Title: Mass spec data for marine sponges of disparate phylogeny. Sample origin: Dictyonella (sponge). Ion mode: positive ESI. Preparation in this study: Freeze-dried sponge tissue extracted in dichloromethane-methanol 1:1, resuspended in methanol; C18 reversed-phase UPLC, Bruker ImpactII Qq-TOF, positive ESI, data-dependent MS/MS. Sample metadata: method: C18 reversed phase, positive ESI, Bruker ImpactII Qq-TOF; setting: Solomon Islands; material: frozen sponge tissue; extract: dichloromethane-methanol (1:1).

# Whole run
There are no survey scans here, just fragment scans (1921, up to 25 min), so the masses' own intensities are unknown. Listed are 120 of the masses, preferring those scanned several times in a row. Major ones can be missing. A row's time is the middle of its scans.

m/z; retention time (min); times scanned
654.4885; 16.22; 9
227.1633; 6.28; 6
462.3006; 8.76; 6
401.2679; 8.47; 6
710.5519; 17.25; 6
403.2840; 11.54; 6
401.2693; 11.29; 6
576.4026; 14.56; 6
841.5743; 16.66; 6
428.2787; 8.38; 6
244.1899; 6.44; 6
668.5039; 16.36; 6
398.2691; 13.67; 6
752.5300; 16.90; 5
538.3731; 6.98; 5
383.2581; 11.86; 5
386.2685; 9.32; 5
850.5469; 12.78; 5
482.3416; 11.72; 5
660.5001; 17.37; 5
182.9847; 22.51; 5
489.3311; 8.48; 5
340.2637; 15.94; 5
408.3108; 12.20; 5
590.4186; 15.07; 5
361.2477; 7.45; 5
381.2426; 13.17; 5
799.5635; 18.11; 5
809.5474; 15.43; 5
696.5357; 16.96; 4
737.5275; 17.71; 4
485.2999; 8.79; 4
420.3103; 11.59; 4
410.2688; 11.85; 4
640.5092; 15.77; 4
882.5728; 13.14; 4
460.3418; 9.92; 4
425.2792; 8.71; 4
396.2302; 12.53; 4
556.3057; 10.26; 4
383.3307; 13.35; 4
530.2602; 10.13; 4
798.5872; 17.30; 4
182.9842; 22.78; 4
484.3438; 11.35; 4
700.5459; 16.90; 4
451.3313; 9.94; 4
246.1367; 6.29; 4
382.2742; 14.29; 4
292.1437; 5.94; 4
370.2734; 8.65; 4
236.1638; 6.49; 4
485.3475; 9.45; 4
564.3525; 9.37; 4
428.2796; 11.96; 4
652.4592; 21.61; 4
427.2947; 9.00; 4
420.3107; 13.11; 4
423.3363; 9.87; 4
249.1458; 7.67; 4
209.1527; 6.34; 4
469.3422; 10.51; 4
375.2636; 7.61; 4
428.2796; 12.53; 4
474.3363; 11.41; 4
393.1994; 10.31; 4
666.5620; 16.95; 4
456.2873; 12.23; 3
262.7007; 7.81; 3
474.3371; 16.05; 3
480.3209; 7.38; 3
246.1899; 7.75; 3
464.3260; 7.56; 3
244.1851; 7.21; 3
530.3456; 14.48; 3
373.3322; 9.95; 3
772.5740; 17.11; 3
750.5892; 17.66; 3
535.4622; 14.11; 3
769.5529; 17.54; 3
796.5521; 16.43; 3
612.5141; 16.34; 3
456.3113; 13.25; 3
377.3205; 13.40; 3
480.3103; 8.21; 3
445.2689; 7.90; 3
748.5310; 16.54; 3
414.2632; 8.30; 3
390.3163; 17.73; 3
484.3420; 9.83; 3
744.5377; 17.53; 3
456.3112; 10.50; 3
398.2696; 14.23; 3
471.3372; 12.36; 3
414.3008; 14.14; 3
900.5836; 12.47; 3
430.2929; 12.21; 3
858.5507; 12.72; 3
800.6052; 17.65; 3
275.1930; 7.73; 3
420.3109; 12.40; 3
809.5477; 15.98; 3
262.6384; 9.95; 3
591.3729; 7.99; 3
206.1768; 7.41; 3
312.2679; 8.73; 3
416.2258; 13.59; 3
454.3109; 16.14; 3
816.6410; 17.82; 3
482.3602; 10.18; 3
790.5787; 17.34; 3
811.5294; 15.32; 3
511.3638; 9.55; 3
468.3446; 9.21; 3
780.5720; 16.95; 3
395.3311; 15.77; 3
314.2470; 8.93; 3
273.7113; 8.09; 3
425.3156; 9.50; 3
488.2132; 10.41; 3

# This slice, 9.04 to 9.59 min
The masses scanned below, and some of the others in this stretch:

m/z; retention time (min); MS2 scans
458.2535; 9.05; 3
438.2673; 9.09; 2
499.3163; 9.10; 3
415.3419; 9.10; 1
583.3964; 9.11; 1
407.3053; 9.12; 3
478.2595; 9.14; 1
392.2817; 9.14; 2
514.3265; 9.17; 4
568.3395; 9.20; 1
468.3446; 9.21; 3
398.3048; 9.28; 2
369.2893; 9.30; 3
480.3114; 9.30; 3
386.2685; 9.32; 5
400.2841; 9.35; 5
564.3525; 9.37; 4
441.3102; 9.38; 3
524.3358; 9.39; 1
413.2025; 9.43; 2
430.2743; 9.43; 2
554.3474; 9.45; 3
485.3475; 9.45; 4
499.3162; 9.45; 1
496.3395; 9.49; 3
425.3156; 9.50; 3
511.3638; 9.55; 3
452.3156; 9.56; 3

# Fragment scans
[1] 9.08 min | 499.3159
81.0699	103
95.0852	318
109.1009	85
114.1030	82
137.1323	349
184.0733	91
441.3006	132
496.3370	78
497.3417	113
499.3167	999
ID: Tentative formulas, best first: C29H43N2O5+, score 0.13. Fragments with one fitting formula: 109.1009 C8H13+, 95.0852 C7H11+, 81.0699 C6H9+.

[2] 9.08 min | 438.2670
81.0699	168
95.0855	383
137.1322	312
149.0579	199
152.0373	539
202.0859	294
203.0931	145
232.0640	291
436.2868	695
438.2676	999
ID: Fragments with one fitting formula: 95.0855 C7H11+, 81.0699 C6H9+.

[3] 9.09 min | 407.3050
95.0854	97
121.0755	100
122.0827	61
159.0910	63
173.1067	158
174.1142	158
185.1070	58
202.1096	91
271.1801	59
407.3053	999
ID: Ion formula probably C27H39N2O+.
Fragment ions:
- 95.0854 C7H11+
- 121.0755 C7H9N2+
- 159.0910 C10H11N2+
- 173.1067 C11H13N2+
- 185.1070 C12H13N2+
- 271.1801 C17H23N2O+
- 407.3053 C27H39N2O+ (precursor)

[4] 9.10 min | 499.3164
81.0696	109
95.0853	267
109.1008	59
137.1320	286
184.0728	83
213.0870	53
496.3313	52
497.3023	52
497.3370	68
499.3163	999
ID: Tentative formulas, best first: C29H43N2O5+, score 0.15. Fragments with one fitting formula: 109.1008 C8H13+, 95.0853 C7H11+, 81.0696 C6H9+.

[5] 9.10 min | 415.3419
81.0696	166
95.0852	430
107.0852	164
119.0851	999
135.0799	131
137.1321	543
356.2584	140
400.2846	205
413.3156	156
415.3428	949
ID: Tentative formulas, best first: C24H47O5+, score 0.60; C25H43N4O+, score 0.14. Top candidate: [M+H]+ of C24H46O5. Under C24H47O5+: assigned product ions: 135.0799 C9H11O+, 119.0851 C9H11+, 107.0852 C8H11+, 95.0852 C7H11+, 81.0696 C6H9+.

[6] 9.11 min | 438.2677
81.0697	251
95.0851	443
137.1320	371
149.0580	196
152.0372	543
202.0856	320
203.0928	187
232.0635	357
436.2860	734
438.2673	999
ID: Fragments with one fitting formula: 81.0697 C6H9+.

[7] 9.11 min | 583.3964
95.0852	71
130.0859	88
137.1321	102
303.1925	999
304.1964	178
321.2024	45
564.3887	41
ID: The ion is C34H56NaO6+. This ion alone may not settle the call.
Fragment ions:
- 95.0852 C7H11+
- 303.1925 C17H28NaO3+
- 321.2024 C17H30NaO4+

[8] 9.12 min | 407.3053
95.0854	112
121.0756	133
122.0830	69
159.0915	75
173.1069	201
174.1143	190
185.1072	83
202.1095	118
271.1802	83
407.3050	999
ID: Ion formula probably C27H39N2O+.
Fragment ions:
- 95.0854 C7H11+
- 121.0756 C7H9N2+
- 159.0915 C10H11N2+
- 173.1069 C11H13N2+
- 185.1072 C12H13N2+
- 271.1802 C17H23N2O+
- 407.3050 C27H39N2O+ (precursor)

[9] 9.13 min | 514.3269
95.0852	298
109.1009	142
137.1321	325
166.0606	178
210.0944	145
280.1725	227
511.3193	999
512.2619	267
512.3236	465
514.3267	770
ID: Fragments with one fitting formula: 109.1009 C8H13+, 95.0852 C7H11+.

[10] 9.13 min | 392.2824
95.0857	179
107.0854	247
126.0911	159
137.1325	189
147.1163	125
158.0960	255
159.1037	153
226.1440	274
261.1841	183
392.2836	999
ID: Fragments with one fitting formula: 158.0960 C11H12N+, 107.0854 C8H11+, 95.0857 C7H11+.

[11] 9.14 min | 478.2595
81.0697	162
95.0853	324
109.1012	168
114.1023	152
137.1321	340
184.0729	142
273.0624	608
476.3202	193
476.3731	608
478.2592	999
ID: Fragments with one fitting formula: 109.1012 C8H13+, 95.0853 C7H11+, 81.0697 C6H9+.

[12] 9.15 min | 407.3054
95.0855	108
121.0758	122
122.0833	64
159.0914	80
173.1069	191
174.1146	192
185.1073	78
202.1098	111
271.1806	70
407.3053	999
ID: Ion formula probably C27H39N2O+.
Fragment ions:
- 95.0855 C7H11+
- 121.0758 C7H9N2+
- 159.0914 C10H11N2+
- 173.1069 C11H13N2+
- 185.1073 C12H13N2+
- 271.1806 C17H23N2O+
- 407.3053 C27H39N2O+ (precursor)

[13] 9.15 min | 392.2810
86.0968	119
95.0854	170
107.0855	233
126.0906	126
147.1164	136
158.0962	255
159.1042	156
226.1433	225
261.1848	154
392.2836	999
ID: Tentative formulas, best first: C23H38NO4+, score 0.61. Under C23H38NO4+: peaks explained: 261.1848 C17H25O2+, 226.1433 C12H20NO3+, 158.0962 C11H12N+, 147.1164 C11H15+, 126.0906 C7H12NO+, 107.0855 C8H11+, 95.0854 C7H11+, 86.0968 C5H12N+.

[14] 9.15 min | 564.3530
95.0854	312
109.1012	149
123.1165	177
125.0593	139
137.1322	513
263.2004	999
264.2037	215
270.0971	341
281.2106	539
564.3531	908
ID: Ion formula probably C31H50NO8+.
Fragment ions:
- 95.0854 C7H11+
- 109.1012 C8H13+
- 125.0593 C7H9O2+
- 263.2004 C17H27O2+
- 270.0971 C12H16NO6+
- 281.2106 C17H29O3+
- 564.3531 C31H50NO8+ (precursor)

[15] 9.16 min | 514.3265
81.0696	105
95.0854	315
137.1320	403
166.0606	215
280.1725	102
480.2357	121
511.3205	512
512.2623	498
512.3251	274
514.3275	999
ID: Fragments with one fitting formula: 95.0854 C7H11+, 81.0696 C6H9+.

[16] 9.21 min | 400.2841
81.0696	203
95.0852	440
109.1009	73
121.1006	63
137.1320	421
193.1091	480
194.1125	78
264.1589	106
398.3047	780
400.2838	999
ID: Ion formula probably C25H38NO3+. This spectrum alone may not be enough to confirm it.
Fragment ions:
- 81.0696 C6H9+
- 95.0852 C7H11+
- 109.1009 C8H13+
- 264.1589 C15H22NO3+
- 400.2838 C25H38NO3+ (precursor)

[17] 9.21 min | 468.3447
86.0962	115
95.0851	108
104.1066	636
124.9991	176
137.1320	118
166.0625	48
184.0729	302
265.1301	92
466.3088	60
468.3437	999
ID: Likely the lipid LPC O-15:0 (C23H50NO6P, [M+H]+).
Fragment ions:
- 86.0962 C5H12N+
- 95.0851 C7H11+
- 104.1066 C5H14NO+
- 124.9991 C2H6O4P+
- 166.0625 C5H13NO3P+
- 184.0729 C5H15NO4P+
- 468.3437 C23H51NO6P+ (precursor)

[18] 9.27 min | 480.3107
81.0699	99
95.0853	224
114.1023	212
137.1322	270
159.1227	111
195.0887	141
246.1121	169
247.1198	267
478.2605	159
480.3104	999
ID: Lipid: LPC 15:1 (C23H46NO7P, [M+H]+).
Fragment ions:
- 81.0699 C6H9+
- 95.0853 C7H11+
- 246.1121 C14H16NO3+
- 480.3104 C23H47NO7P+ (precursor)

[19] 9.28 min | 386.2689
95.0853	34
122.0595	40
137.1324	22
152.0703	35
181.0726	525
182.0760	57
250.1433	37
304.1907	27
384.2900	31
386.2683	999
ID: Ion formula probably C24H36NO3+.
Ranked candidates for C24H35NO3 [M+H]+:
- COC(=O)c1ccc(OC)c(NCC=C(C)CCC=C(C)CCC=C(C)C)c1 (0.10)
- other (0.90)
Fragment ions:
- 95.0853 C7H11+
- 122.0595 C7H8NO+
- 152.0703 C8H10NO2+
- 250.1433 C14H20NO3+
- 304.1907 C18H26NO3+ (C6H10 lost)
- 386.2683 C24H36NO3+ (precursor)

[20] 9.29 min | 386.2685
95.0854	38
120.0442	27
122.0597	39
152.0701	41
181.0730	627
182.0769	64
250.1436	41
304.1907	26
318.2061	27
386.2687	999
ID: Ion formula probably C24H36NO3+.
Ranked candidates for C24H35NO3 [M+H]+:
- COC(=O)c1ccc(OC)c(NCC=C(C)CCC=C(C)CCC=C(C)C)c1 (0.10)
- other (0.90)
Fragment ions:
- 95.0854 C7H11+
- 120.0442 C7H6NO+
- 122.0597 C7H8NO+
- 152.0701 C8H10NO2+
- 250.1436 C14H20NO3+
- 304.1907 C18H26NO3+ (C6H10 lost)
- 318.2061 C19H28NO3+ (C5H8 lost)
- 386.2687 C24H36NO3+ (precursor)

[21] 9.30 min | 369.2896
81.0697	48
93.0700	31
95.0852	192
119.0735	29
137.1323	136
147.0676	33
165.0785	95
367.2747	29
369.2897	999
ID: Fragments with one fitting formula: 95.0852 C7H11+, 93.0700 C7H9+, 81.0697 C6H9+.

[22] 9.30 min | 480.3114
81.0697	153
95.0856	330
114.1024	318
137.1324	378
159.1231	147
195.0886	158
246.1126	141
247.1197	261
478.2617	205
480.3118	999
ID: Ion formula probably C23H47NO7P+. This scan alone may not settle the call.
Fragment ions:
- 81.0697 C6H9+
- 95.0856 C7H11+
- 246.1126 C14H16NO3+
- 480.3118 C23H47NO7P+ (precursor)

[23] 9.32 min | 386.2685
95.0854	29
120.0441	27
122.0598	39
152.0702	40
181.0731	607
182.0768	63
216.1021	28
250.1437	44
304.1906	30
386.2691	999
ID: Ion formula probably C24H36NO3+.
Ranked candidates for C24H35NO3 [M+H]+:
- COC(=O)c1ccc(OC)c(NCC=C(C)CCC=C(C)CCC=C(C)C)c1 (0.10)
- other (0.90)
Fragment ions:
- 95.0854 C7H11+
- 120.0441 C7H6NO+
- 122.0598 C7H8NO+
- 152.0702 C8H10NO2+
- 216.1021 C13H14NO2+
- 250.1437 C14H20NO3+
- 304.1906 C18H26NO3+ (C6H10 lost)
- 386.2691 C24H36NO3+ (precursor)

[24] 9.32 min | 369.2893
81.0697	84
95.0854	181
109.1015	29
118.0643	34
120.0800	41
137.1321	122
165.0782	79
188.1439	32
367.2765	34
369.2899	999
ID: Tentative formulas, best first: C24H37N2O+, score 0.81. Top candidate: [M+H]+ of C24H36N2O. Under C24H37N2O+: assigned product ions: 188.1439 C13H18N+, 120.0800 C8H10N+, 118.0643 C8H8N+, 109.1015 C8H13+, 95.0854 C7H11+, 81.0697 C6H9+.

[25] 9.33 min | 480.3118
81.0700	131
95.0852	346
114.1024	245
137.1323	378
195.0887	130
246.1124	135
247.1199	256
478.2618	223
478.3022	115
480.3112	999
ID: Ion formula probably C23H47NO7P+. This scan alone may not settle the call.
Fragment ions:
- 81.0700 C6H9+
- 95.0852 C7H11+
- 246.1124 C14H16NO3+
- 480.3112 C23H47NO7P+ (precursor)

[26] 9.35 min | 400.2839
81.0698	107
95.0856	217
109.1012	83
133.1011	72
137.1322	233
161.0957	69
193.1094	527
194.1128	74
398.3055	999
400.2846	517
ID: Fragments with one fitting formula: 133.1011 C10H13+, 109.1012 C8H13+, 95.0856 C7H11+, 81.0698 C6H9+.

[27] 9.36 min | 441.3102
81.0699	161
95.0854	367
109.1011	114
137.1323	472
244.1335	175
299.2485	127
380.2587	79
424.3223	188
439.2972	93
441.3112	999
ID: Fragments with one fitting formula: 109.1011 C8H13+, 95.0854 C7H11+, 81.0699 C6H9+.

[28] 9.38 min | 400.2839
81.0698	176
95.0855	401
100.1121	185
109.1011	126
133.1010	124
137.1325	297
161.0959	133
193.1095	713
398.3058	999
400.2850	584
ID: Fragments with one fitting formula: 133.1010 C10H13+, 109.1011 C8H13+, 100.1121 C6H14N+, 95.0855 C7H11+, 81.0698 C6H9+.

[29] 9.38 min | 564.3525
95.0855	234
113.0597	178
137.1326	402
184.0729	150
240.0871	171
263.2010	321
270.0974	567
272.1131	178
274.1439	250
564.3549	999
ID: Ion formula probably C31H50NO8+.
Fragment ions:
- 95.0855 C7H11+
- 113.0597 C6H9O2+
- 240.0871 C11H14NO5+
- 263.2010 C17H27O2+
- 270.0974 C12H16NO6+
- 272.1131 C12H18NO6+
- 274.1439 C16H20NO3+
- 564.3549 C31H50NO8+ (precursor)

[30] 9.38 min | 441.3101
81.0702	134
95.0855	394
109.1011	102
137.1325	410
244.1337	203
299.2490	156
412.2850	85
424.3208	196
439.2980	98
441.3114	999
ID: Ion formula probably C30H42NaO+. This ion alone may not settle the call.
Fragment ions:
- 81.0702 C6H9+
- 95.0855 C7H11+
- 109.1011 C8H13+
- 441.3114 C30H42NaO+ (precursor)

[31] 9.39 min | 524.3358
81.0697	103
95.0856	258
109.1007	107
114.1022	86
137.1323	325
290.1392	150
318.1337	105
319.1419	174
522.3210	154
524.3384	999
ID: Tentative formulas, best first: C32H46NO5+, score 0.32. Fragments with one fitting formula: 95.0856 C7H11+, 81.0697 C6H9+.

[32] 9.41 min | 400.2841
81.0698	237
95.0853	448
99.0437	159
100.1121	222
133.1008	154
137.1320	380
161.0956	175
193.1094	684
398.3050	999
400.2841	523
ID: Ion formula probably C25H38NO3+. This spectrum alone may not be enough to confirm it.
Fragment ions:
- 81.0698 C6H9+
- 95.0853 C7H11+
- 99.0437 C5H7O2+
- 100.1121 C6H14N+
- 133.1008 C10H13+
- 161.0956 C11H13O+
- 400.2841 C25H38NO3+ (precursor)

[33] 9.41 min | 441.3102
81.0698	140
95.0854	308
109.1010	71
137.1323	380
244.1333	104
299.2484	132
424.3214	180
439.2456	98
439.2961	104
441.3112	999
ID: Ion formula probably C30H42NaO+. This ion alone may not settle the call.
Fragment ions:
- 81.0698 C6H9+
- 95.0854 C7H11+
- 109.1010 C8H13+
- 441.3112 C30H42NaO+ (precursor)

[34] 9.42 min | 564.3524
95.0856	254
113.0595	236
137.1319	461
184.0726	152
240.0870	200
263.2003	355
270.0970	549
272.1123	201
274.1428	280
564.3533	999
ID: Ion formula probably C31H50NO8+.
Fragment ions:
- 95.0856 C7H11+
- 113.0595 C6H9O2+
- 240.0870 C11H14NO5+
- 263.2003 C17H27O2+
- 270.0970 C12H16NO6+
- 272.1123 C12H18NO6+
- 274.1428 C16H20NO3+
- 564.3533 C31H50NO8+ (precursor)

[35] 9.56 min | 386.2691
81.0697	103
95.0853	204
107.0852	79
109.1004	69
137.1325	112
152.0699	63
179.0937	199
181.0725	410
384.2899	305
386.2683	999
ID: Ion formula probably C24H36NO3+.
Ranked candidates for C24H35NO3 [M+H]+:
- CC1=CCCC2C1(C)CCC(C)C2(C)CC1=CC(=O)C=C(N(C)CCO)C1=O (0.46)
- other (0.54)
Fragment ions:
- 81.0697 C6H9+
- 95.0853 C7H11+
- 107.0852 C8H11+
- 109.1004 C8H13+
- 152.0699 C8H10NO2+
- 386.2683 C24H36NO3+ (precursor)

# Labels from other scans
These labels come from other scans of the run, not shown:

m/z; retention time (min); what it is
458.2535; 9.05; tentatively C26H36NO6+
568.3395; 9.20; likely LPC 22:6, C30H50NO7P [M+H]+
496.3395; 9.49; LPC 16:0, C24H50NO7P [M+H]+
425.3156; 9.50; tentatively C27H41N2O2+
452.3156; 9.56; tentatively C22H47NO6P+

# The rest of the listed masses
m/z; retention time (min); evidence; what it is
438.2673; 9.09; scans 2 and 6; no label
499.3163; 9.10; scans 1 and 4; no label
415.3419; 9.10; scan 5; no label
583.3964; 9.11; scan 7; probably C34H56NaO6+
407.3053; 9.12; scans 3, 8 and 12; tentatively C27H39N2O+
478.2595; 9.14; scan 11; no label
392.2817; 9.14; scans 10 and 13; no label
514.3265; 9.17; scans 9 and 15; no label
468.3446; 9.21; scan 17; likely LPC O-15:0, C23H50NO6P [M+H]+
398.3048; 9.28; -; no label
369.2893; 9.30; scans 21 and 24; no label
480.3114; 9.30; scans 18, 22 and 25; LPC 15:1, C23H46NO7P [M+H]+
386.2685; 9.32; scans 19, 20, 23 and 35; tentatively C24H36NO3+
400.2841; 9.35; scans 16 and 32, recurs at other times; tentatively C25H38NO3+ (perhaps background, or a peak's tail)
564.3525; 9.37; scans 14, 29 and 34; tentatively C31H50NO8+
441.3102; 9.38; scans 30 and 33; tentatively C30H42NaO+
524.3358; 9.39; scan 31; no label
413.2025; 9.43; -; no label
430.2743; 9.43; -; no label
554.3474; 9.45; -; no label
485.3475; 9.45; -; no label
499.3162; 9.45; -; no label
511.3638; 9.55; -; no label